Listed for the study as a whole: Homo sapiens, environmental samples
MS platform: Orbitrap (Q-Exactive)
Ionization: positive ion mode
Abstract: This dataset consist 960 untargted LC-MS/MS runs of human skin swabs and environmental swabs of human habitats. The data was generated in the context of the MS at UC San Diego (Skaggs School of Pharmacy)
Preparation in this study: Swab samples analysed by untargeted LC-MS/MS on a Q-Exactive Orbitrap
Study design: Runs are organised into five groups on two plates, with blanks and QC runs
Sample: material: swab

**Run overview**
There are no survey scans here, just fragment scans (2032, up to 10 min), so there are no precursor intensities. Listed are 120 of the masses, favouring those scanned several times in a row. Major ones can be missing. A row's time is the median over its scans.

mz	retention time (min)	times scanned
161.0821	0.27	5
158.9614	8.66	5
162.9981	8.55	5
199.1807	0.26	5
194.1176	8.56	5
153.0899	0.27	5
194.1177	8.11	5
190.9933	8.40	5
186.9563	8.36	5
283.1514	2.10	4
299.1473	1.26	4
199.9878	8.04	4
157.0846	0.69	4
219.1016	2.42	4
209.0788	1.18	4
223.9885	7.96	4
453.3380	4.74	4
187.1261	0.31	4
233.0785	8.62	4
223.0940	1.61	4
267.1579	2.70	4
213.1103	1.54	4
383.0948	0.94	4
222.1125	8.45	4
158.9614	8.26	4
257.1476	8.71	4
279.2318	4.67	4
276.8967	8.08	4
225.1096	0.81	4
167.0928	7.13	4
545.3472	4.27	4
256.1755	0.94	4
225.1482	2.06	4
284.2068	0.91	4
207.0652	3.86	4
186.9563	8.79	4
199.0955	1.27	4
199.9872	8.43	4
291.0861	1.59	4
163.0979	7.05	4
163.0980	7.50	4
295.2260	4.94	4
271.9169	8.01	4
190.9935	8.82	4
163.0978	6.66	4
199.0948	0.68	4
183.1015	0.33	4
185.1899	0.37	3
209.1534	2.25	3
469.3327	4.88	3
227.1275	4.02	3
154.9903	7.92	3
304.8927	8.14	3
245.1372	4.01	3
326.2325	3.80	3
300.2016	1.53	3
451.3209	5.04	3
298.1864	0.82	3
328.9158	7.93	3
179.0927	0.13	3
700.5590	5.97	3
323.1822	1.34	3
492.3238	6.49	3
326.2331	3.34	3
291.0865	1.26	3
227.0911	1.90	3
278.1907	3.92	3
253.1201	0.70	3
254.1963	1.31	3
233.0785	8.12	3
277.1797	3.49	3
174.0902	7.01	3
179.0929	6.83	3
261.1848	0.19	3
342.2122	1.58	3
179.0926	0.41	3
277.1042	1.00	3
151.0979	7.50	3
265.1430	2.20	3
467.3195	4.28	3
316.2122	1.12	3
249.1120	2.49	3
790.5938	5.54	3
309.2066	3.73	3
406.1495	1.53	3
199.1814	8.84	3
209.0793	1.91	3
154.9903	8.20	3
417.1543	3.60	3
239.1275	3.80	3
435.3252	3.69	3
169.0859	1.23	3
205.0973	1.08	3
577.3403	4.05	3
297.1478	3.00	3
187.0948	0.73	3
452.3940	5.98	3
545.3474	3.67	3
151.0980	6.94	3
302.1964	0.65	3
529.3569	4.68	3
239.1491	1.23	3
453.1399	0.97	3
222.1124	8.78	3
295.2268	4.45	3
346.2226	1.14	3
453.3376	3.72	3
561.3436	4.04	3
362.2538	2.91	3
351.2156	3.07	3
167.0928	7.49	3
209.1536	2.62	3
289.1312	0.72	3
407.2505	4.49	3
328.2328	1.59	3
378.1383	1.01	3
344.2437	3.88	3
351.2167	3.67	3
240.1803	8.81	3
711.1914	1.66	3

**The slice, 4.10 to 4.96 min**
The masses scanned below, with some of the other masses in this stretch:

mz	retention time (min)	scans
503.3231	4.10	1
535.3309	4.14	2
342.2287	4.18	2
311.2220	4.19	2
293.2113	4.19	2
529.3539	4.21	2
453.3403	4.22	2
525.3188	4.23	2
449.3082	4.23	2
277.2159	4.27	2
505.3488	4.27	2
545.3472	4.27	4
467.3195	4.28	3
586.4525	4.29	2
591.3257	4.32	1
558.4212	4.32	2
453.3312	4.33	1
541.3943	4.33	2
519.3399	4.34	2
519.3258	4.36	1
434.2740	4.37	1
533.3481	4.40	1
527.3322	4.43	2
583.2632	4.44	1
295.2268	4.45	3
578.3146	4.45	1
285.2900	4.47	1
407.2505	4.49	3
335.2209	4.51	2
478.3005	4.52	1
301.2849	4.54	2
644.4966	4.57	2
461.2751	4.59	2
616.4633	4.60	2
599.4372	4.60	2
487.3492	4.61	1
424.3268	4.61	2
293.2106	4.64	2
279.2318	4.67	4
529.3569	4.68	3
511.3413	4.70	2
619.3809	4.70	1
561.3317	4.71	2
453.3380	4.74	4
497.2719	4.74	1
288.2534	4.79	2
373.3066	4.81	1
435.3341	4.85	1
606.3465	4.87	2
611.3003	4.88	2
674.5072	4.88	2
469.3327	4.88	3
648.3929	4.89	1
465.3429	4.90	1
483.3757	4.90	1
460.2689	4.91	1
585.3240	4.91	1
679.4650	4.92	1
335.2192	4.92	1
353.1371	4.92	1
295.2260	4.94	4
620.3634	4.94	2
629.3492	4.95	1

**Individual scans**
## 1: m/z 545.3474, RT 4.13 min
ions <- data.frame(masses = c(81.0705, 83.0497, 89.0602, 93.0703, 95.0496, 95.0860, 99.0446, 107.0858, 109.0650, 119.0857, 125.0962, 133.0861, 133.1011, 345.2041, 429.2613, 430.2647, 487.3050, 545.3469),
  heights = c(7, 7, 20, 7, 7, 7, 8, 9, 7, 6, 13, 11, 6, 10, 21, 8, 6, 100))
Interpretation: Fragments with one fitting formula: 119.0857 C9H11+, 109.0650 C7H9O+, 107.0858 C8H11+, 99.0446 C5H7O2+, 95.0860 C7H11+, 95.0496 C6H7O+, 93.0703 C7H9+, 89.0602 C4H9O2+, 83.0497 C5H7O+, 81.0705 C6H9+. Often a marker: 89.0602 (polyethylene glycol unit); isomers are possible.

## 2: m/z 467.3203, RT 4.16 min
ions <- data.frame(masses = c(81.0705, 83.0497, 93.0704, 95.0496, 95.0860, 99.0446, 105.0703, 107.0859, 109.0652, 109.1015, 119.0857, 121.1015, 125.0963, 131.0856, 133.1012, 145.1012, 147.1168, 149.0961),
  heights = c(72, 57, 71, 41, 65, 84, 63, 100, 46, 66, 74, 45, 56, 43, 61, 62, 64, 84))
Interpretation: Ranked ion formulas (unconfirmed): C23H47O9+, score 0.75. The first would be C23H46O9 as [M+H]+. If C23H47O9+: assigned product ions: 149.0961 C10H13O+, 147.1168 C11H15+, 145.1012 C11H13+, 131.0856 C10H11+, 121.1015 C9H13+, 119.0857 C9H11+, 109.1015 C8H13+, 109.0652 C7H9O+, 107.0859 C8H11+, 105.0703 C8H9+, 99.0446 C5H7O2+, 95.0860 C7H11+, 95.0496 C6H7O+, 93.0704 C7H9+, 83.0497 C5H7O+, 81.0705 C6H9+.

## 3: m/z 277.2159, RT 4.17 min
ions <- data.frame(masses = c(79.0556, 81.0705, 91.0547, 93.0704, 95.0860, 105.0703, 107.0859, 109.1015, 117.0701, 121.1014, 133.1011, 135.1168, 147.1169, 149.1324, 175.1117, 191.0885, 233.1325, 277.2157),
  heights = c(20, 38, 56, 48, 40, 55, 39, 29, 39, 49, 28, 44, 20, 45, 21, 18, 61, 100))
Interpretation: Fragments with one fitting formula: 149.1324 C11H17+, 147.1169 C11H15+, 135.1168 C10H15+, 121.1014 C9H13+, 117.0701 C9H9+, 109.1015 C8H13+, 107.0859 C8H11+, 105.0703 C8H9+, 95.0860 C7H11+, 93.0704 C7H9+, 91.0547 C7H7+, 81.0705 C6H9+. Often a marker: 91.0547 (benzyl or tropylium); isomers are possible.

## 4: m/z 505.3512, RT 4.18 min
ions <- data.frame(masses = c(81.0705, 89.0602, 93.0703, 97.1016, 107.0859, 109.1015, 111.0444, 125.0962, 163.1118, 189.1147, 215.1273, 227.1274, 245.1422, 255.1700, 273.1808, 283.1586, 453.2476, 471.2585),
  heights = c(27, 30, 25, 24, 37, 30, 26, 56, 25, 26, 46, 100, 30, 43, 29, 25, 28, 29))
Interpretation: Tentative composition C30H49O6+. This scan alone may not settle the call.
Peak formulas, by exact mass:
227.1274 C12H19O4+
215.1273 C11H19O4+
163.1118 C11H15O+
111.0444 C6H7O2+
109.1015 C8H13+
107.0859 C8H11+
97.1016 C7H13+
93.0703 C7H9+
81.0705 C6H9+

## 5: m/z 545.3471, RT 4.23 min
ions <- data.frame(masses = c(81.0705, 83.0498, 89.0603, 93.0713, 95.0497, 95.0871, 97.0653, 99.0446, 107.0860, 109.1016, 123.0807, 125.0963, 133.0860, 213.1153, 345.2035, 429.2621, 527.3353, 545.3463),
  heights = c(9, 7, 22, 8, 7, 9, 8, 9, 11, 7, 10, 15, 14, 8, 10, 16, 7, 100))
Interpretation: Fragments with one fitting formula: 109.1016 C8H13+, 107.0860 C8H11+, 99.0446 C5H7O2+, 97.0653 C6H9O+, 95.0497 C6H7O+, 89.0603 C4H9O2+, 83.0498 C5H7O+, 81.0705 C6H9+. Often a marker: 89.0603 (polyethylene glycol unit); isomers are possible.

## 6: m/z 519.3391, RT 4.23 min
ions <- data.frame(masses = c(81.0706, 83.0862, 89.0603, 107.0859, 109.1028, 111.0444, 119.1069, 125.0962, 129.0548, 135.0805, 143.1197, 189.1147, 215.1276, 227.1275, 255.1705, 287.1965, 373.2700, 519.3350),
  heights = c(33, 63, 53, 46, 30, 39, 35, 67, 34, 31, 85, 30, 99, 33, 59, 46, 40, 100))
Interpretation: Fragments with one fitting formula: 129.0548 C6H9O3+, 119.1069 C6H15O2+, 111.0444 C6H7O2+, 107.0859 C8H11+, 89.0603 C4H9O2+, 83.0862 C6H11+, 81.0706 C6H9+. Often a marker: 89.0603 (polyethylene glycol unit); isomers are possible.

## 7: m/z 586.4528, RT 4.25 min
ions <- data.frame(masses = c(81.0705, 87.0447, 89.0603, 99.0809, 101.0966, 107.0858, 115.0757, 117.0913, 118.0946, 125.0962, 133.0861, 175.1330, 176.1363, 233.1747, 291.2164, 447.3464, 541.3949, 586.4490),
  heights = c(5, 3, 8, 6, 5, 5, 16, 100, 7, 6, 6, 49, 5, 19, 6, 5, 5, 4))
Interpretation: C29H64NO10+; most likely C29H60O10 as [M+NH4]+. No structure assigned. This scan alone may not settle the call.
Peak formulas, by exact mass:
586.4490 C29H64NO10+ (precursor)
541.3949 C27H57O10+ (loss of C2H7N)
291.2164 C15H31O5+
233.1747 C12H25O4+
175.1330 C9H19O3+
117.0913 C6H13O2+
115.0757 C6H11O2+
107.0858 C8H11+
101.0966 C6H13O+
99.0809 C6H11O+
89.0603 C4H9O2+
81.0705 C6H9+
Ranked candidates for C29H60O10 [M+NH4]+:
CCOCC(C)OCC(C)OCC(C)OCC(C)OCC(C)OCC(C)OCC(C)OCC(C)OCC(C)O (0.28)
CCOC(C)COC(C)COC(C)COC(C)COC(C)COC(C)COC(C)COC(C)COC(C)CO (0.22)
none of these (0.50)

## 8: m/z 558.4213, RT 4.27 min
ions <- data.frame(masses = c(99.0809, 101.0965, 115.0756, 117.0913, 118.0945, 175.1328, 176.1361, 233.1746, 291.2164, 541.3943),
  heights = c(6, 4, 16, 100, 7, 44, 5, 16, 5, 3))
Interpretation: [M+NH4]+ of C27H56O10; best candidate, uncertain: PPG (9), CC(O)COC(C)COC(C)COC(C)COC(C)COC(C)COC(C)COC(C)COC(C)CO.
Peak formulas, by exact mass:
291.2164 C15H31O5+
233.1746 C12H25O4+
175.1328 C9H19O3+
117.0913 C6H13O2+
115.0756 C6H11O2+
101.0965 C6H13O+
99.0809 C6H11O+
Ranked candidates for C27H56O10 [M+NH4]+:
PPG (9), CC(O)COC(C)COC(C)COC(C)COC(C)COC(C)COC(C)COC(C)COC(C)CO (0.67)
none of these (0.33)

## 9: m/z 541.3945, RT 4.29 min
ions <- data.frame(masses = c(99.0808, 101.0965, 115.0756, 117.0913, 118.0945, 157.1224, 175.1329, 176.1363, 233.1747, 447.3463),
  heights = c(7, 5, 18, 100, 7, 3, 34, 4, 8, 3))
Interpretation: Appears at about the same time as scan 8, and the two masses fit one molecule, C27H56O10, as [M+NH4]+ there and [M+H]+ here. [M+H]+ of C27H56O10; best candidate, uncertain: PPG (9), CC(O)COC(C)COC(C)COC(C)COC(C)COC(C)COC(C)COC(C)COC(C)CO.
Peak formulas, by exact mass:
233.1747 C12H25O4+
175.1329 C9H19O3+
117.0913 C6H13O2+
115.0756 C6H11O2+
101.0965 C6H13O+
99.0808 C6H11O+
Ranked candidates for C27H56O10 [M+H]+:
PPG (9), CC(O)COC(C)COC(C)COC(C)COC(C)COC(C)COC(C)COC(C)COC(C)CO (0.67)
none of these (0.33)

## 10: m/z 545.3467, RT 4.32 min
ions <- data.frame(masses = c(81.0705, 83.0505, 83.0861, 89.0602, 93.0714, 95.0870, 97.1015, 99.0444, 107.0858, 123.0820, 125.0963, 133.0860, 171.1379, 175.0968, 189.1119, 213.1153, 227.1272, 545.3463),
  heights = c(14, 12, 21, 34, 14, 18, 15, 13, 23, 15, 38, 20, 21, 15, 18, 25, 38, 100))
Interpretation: Fragments with one fitting formula: 107.0858 C8H11+, 99.0444 C5H7O2+, 97.1015 C7H13+, 89.0602 C4H9O2+, 83.0861 C6H11+, 81.0705 C6H9+. Often a marker: 89.0602 (polyethylene glycol unit); isomers are possible.

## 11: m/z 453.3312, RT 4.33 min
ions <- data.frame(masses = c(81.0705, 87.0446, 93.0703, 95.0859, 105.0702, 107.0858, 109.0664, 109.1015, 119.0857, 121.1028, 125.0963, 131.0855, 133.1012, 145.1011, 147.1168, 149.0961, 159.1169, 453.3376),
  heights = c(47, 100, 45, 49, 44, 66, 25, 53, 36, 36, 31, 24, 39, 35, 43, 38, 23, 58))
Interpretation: Fragments with one fitting formula: 159.1169 C12H15+, 147.1168 C11H15+, 145.1011 C11H13+, 131.0855 C10H11+, 119.0857 C9H11+, 109.1015 C8H13+, 107.0858 C8H11+, 105.0702 C8H9+, 95.0859 C7H11+, 93.0703 C7H9+, 87.0446 C4H7O2+, 81.0705 C6H9+. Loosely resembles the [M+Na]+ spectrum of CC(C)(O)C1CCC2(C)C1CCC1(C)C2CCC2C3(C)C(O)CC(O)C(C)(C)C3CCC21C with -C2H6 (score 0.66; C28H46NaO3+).

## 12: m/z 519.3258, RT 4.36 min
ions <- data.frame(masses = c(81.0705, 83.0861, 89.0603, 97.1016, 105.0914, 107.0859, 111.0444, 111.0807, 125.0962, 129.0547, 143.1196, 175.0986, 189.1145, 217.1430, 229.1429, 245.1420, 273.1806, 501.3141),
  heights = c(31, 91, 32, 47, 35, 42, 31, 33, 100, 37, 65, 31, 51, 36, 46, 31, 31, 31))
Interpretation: Fragments with one fitting formula: 129.0547 C6H9O3+, 111.0807 C7H11O+, 111.0444 C6H7O2+, 107.0859 C8H11+, 105.0914 C5H13O2+, 97.1016 C7H13+, 89.0603 C4H9O2+, 83.0861 C6H11+, 81.0705 C6H9+. Often a marker: 89.0603 (polyethylene glycol unit); isomers are possible.

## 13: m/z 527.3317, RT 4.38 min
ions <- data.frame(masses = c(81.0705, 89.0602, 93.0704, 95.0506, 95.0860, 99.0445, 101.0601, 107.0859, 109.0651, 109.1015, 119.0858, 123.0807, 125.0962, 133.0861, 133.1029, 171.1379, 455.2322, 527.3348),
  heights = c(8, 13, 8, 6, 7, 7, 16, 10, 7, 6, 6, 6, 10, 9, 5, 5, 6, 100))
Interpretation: C30H48NaO6+; most likely C30H48O6 as [M+Na]+. No structure assigned.
Peak formulas, by exact mass:
527.3348 C30H48NaO6+ (precursor)
171.1379 C10H19O2+
119.0858 C9H11+
109.1015 C8H13+
109.0651 C7H9O+
107.0859 C8H11+
101.0601 C5H9O2+
99.0445 C5H7O2+
95.0860 C7H11+
93.0704 C7H9+
81.0705 C6H9+

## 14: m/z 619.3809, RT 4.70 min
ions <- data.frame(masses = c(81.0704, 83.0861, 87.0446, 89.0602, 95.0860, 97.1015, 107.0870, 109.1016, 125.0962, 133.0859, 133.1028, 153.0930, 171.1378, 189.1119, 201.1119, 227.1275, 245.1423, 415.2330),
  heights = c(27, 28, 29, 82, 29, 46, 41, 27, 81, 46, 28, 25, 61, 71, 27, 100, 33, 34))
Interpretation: Ion formula C30H55N2O11+; adduct and structure open. Another ion of the same compound would help confirm this.
Peak formulas, by exact mass:
415.2330 C21H35O8+
245.1423 C15H19NO2+•
227.1275 C12H19O4+
201.1119 C10H17O4+
189.1119 C9H17O4+
171.1378 C10H19O2+
109.1016 C8H13+
97.1015 C7H13+
95.0860 C7H11+
89.0602 C4H9O2+
87.0446 C4H7O2+
83.0861 C6H11+
81.0704 C6H9+

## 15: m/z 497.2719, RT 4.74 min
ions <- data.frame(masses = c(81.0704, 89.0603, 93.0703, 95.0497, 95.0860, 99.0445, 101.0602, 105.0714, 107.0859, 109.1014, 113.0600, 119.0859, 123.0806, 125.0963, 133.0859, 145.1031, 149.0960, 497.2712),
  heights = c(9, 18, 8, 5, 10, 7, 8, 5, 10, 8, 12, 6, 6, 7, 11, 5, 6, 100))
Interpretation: C24H42NaO9+; most likely C24H42O9 as [M+Na]+. No structure assigned. Another ion of the same compound would help confirm this.
Peak formulas, by exact mass:
497.2712 C24H42NaO9+ (precursor)
149.0960 C10H13O+
119.0859 C9H11+
113.0600 C6H9O2+
109.1014 C8H13+
107.0859 C8H11+
101.0602 C5H9O2+
99.0445 C5H7O2+
95.0860 C7H11+
95.0497 C6H7O+
93.0703 C7H9+
89.0603 C4H9O2+
81.0704 C6H9+

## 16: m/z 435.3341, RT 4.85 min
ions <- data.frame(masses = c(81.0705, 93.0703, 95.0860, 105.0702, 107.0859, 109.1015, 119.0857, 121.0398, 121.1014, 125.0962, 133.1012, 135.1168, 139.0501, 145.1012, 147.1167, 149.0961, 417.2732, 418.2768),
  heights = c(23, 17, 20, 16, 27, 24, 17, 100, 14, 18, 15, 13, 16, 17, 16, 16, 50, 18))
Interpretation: Fragments with one fitting formula: 147.1167 C11H15+, 145.1012 C11H13+, 139.0501 C6H7N2O2+, 135.1168 C10H15+, 121.1014 C9H13+, 119.0857 C9H11+, 109.1015 C8H13+, 107.0859 C8H11+, 105.0702 C8H9+, 95.0860 C7H11+, 93.0703 C7H9+, 81.0705 C6H9+.

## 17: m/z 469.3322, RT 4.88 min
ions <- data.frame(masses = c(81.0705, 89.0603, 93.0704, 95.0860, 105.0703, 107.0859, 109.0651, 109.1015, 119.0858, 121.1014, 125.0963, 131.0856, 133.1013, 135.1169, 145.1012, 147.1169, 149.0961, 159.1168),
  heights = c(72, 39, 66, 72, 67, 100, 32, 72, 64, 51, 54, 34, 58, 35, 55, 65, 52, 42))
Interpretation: Tentative composition C30H45O4+. This scan alone may not settle the call.
Peak formulas, by exact mass:
159.1168 C12H15+
149.0961 C10H13O+
147.1169 C11H15+
145.1012 C11H13+
135.1169 C10H15+
131.0856 C10H11+
121.1014 C9H13+
119.0858 C9H11+
109.1015 C8H13+
109.0651 C7H9O+
107.0859 C8H11+
105.0703 C8H9+
95.0860 C7H11+
93.0704 C7H9+
81.0705 C6H9+

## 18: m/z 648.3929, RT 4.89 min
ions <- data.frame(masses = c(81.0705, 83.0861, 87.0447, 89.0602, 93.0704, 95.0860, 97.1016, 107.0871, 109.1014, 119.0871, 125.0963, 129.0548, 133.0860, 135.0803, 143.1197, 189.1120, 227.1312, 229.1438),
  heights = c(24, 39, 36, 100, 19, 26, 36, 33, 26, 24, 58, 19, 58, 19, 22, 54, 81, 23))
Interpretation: Tentative composition C32H58NO12+. This scan alone may not settle the call.
Peak formulas, by exact mass:
229.1438 C12H21O4+
227.1312 C15H17NO+•
189.1120 C9H17O4+
129.0548 C6H9O3+
109.1014 C8H13+
97.1016 C7H13+
95.0860 C7H11+
93.0704 C7H9+
89.0602 C4H9O2+
87.0447 C4H7O2+
83.0861 C6H11+
81.0705 C6H9+

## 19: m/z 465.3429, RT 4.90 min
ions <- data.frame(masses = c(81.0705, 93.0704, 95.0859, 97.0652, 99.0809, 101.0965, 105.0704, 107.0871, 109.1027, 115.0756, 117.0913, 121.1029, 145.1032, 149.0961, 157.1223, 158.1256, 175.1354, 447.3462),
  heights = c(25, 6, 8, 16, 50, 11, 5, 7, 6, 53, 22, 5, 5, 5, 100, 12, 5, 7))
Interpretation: C24H49O8+; most likely C24H48O8 as [M+H]+. No structure assigned.
Peak formulas, by exact mass:
157.1223 C9H17O2+
149.0961 C10H13O+
117.0913 C6H13O2+
115.0756 C6H11O2+
105.0704 C8H9+
101.0965 C6H13O+
99.0809 C6H11O+
97.0652 C6H9O+
95.0859 C7H11+
93.0704 C7H9+
81.0705 C6H9+
Ranked candidates for C24H48O8 [M+H]+:
C=CCOCC(C)OCC(C)OCC(C)OCC(C)OCC(C)OCC(C)OCC(C)O (in silico) (0.16)
CCC(C)(C)C(=O)OCC(C)OCC(C)OCC(C)OCC(C)OCC(C)OCC(C)O (0.03)
none of these (0.81)

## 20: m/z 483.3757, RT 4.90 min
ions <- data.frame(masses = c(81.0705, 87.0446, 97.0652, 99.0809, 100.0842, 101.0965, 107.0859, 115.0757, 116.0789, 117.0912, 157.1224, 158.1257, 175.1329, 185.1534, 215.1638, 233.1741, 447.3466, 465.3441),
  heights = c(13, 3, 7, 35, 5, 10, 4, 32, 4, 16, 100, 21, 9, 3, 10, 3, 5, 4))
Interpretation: Fragments with one fitting formula: 117.0912 C6H13O2+, 115.0757 C6H11O2+, 101.0965 C6H13O+, 99.0809 C6H11O+, 97.0652 C6H9O+, 81.0705 C6H9+.

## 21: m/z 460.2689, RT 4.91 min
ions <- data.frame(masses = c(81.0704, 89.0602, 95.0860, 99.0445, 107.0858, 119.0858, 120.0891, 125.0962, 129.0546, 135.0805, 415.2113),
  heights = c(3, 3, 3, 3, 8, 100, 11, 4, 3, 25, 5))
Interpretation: Tentative composition C25H35N5NaO2+. This scan alone may not settle the call.
Peak formulas, by exact mass:
415.2113 C23H28N4NaO2+ (loss of C2H7N)
119.0858 C9H11+
107.0858 C8H11+

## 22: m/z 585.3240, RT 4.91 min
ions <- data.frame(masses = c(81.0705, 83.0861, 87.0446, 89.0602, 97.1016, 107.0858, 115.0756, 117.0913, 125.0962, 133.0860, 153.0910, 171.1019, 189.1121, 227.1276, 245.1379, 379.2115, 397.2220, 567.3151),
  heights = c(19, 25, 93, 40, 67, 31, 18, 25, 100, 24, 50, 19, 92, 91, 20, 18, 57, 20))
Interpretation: Tentative composition C30H49O11+.
Peak formulas, by exact mass:
567.3151 C30H47O10+ (loss of H2O)
397.2220 C21H33O7+
379.2115 C21H31O6+
245.1379 C12H21O5+
227.1276 C12H19O4+
189.1121 C9H17O4+
171.1019 C9H15O3+
153.0910 C9H13O2+
117.0913 C6H13O2+
115.0756 C6H11O2+
107.0858 C8H11+
97.1016 C7H13+
89.0602 C4H9O2+
87.0446 C4H7O2+
83.0861 C6H11+
81.0705 C6H9+

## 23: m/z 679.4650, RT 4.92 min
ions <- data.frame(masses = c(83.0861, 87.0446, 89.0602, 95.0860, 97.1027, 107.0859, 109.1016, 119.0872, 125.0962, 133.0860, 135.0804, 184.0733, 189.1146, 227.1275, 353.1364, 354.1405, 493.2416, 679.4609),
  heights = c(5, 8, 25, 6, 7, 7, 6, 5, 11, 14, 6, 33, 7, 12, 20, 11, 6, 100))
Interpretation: Fragments with one fitting formula: 109.1016 C8H13+, 107.0859 C8H11+, 95.0860 C7H11+, 89.0602 C4H9O2+, 87.0446 C4H7O2+, 83.0861 C6H11+. Often a marker: 89.0602 (polyethylene glycol unit); isomers are possible.

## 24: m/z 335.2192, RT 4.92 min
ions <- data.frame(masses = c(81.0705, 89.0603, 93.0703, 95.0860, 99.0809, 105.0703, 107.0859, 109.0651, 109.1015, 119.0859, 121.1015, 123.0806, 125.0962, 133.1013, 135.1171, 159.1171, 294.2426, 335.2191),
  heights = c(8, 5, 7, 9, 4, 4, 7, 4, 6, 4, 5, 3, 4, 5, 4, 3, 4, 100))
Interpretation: C18H32NaO4+; most likely C18H32O4 as [M+Na]+. No structure assigned.
Peak formulas, by exact mass:
335.2191 C18H32NaO4+ (precursor)
159.1171 C12H15+
135.1171 C10H15+
121.1015 C9H13+
119.0859 C9H11+
109.1015 C8H13+
109.0651 C7H9O+
107.0859 C8H11+
105.0703 C8H9+
99.0809 C6H11O+
95.0860 C7H11+
93.0703 C7H9+
81.0705 C6H9+

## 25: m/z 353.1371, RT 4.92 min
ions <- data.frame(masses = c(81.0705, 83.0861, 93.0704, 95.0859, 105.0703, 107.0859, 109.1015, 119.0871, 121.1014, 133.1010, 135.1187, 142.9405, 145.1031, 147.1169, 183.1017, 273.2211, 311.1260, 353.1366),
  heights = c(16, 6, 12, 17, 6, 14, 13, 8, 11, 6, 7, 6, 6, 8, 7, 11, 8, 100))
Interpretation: Tentative composition C19H22NaO5+.
Peak formulas, by exact mass:
353.1366 C19H22NaO5+ (precursor)
311.1260 C17H20NaO4+ (loss of C2H2O)
183.1017 C10H15O3+
147.1169 C11H15+
121.1014 C9H13+
109.1015 C8H13+
107.0859 C8H11+
105.0703 C8H9+
95.0859 C7H11+
93.0704 C7H9+
83.0861 C6H11+
81.0705 C6H9+

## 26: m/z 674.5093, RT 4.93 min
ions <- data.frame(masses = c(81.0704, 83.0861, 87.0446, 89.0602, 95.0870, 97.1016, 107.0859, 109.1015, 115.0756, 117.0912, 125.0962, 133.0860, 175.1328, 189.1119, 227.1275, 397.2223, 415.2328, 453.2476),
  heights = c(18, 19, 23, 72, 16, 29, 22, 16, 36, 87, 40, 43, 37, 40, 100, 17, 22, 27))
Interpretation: Likely PPG (11), CC(O)COC(C)COC(C)COC(C)COC(C)COC(C)COC(C)COC(C)COC(C)COC(C)COC(C)CO or a close isomer (C33H68O12, [M+NH4]+).
Peak formulas, by exact mass:
227.1275 C12H19O4+
189.1119 C9H17O4+
175.1328 C9H19O3+
117.0912 C6H13O2+
115.0756 C6H11O2+
109.1015 C8H13+
107.0859 C8H11+
97.1016 C7H13+
89.0602 C4H9O2+
87.0446 C4H7O2+
83.0861 C6H11+
81.0704 C6H9+
Ranked candidates for C33H68O12 [M+NH4]+:
PPG (11), CC(O)COC(C)COC(C)COC(C)COC(C)COC(C)COC(C)COC(C)COC(C)COC(C)COC(C)CO (0.49)
none of these (0.51)

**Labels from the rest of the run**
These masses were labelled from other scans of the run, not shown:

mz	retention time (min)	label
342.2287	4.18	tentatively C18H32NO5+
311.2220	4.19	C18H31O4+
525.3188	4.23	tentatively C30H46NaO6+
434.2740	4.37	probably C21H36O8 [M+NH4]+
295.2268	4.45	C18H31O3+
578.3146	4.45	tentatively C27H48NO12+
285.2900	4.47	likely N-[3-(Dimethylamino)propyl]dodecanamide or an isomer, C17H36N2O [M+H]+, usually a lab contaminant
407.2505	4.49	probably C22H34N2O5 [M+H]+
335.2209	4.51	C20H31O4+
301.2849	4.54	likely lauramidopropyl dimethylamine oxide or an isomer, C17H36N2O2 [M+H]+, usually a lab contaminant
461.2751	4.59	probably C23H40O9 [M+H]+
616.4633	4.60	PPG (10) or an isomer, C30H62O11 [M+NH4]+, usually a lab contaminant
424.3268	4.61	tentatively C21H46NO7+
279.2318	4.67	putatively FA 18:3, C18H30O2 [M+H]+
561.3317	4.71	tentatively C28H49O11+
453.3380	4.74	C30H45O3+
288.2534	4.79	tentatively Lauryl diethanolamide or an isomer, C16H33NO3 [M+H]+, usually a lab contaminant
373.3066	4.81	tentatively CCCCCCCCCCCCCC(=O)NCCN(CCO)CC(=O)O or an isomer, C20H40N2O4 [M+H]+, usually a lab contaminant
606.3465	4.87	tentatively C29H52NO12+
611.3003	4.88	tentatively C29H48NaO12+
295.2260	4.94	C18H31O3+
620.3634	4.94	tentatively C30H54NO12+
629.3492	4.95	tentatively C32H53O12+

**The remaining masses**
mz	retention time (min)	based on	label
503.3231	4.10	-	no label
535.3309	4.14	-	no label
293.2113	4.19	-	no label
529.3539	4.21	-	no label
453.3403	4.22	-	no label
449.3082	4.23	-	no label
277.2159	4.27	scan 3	no label
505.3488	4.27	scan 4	tentatively C30H49O6+
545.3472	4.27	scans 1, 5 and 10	no label
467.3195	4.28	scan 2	no label
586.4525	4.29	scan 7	probably C29H60O10 [M+NH4]+
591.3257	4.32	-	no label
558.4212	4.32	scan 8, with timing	probably [M+NH4]+ of the molecule that gives 541.3943 (tentatively PPG (9)), usually a lab contaminant
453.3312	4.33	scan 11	no label
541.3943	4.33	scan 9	tentatively PPG (9), C27H56O10 [M+H]+, usually a lab contaminant
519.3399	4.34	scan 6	no label
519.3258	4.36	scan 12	no label
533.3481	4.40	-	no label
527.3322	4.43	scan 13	probably C30H48O6 [M+Na]+
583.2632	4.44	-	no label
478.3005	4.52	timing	probably [M+NH4]+ of the molecule that gives 461.2751 (C23H40O9)
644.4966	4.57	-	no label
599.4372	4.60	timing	probably [M+H]+ of the molecule that gives 616.4633 (PPG (10) or an isomer), usually a lab contaminant
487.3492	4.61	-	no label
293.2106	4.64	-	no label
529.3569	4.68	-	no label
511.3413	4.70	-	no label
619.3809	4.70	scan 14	probably C30H55N2O11+
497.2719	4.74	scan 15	probably C24H42O9 [M+Na]+
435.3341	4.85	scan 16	no label
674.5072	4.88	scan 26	likely PPG (11) or an isomer, C33H68O12 [M+NH4]+, usually a lab contaminant
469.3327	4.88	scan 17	tentatively C30H45O4+
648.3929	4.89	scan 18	tentatively C32H58NO12+
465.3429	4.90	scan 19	probably C24H48O8 [M+H]+
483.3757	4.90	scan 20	no label
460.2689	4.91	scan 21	tentatively C25H35N5NaO2+
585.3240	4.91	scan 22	tentatively C30H49O11+
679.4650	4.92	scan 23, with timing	probably [M+Na]+ of the molecule that gives 674.5072 (likely PPG (11) or an isomer), usually a lab contaminant
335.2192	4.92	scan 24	probably C18H32O4 [M+Na]+
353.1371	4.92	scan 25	tentatively C19H22NaO5+

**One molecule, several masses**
- At 4.33 min, 2 masses probably come from one molecule, tentatively PPG (9) (C27H56O10), usually a lab contaminant: 541.3943 [M+H]+ and 558.4212 [M+NH4]+.
- At 4.59 min, 2 masses probably come from one molecule, C23H40O9: 461.2751 [M+H]+ and 478.3005 [M+NH4]+.
- At 4.60 min, 2 masses probably come from one molecule, PPG (10) or an isomer (C30H62O11), usually a lab contaminant: 616.4633 [M+NH4]+ and 599.4372 [M+H]+.
- At 4.88 min, 2 masses probably come from one molecule, likely PPG (11) or an isomer (C33H68O12), usually a lab contaminant: 674.5072 [M+NH4]+ and 679.4650 [M+Na]+.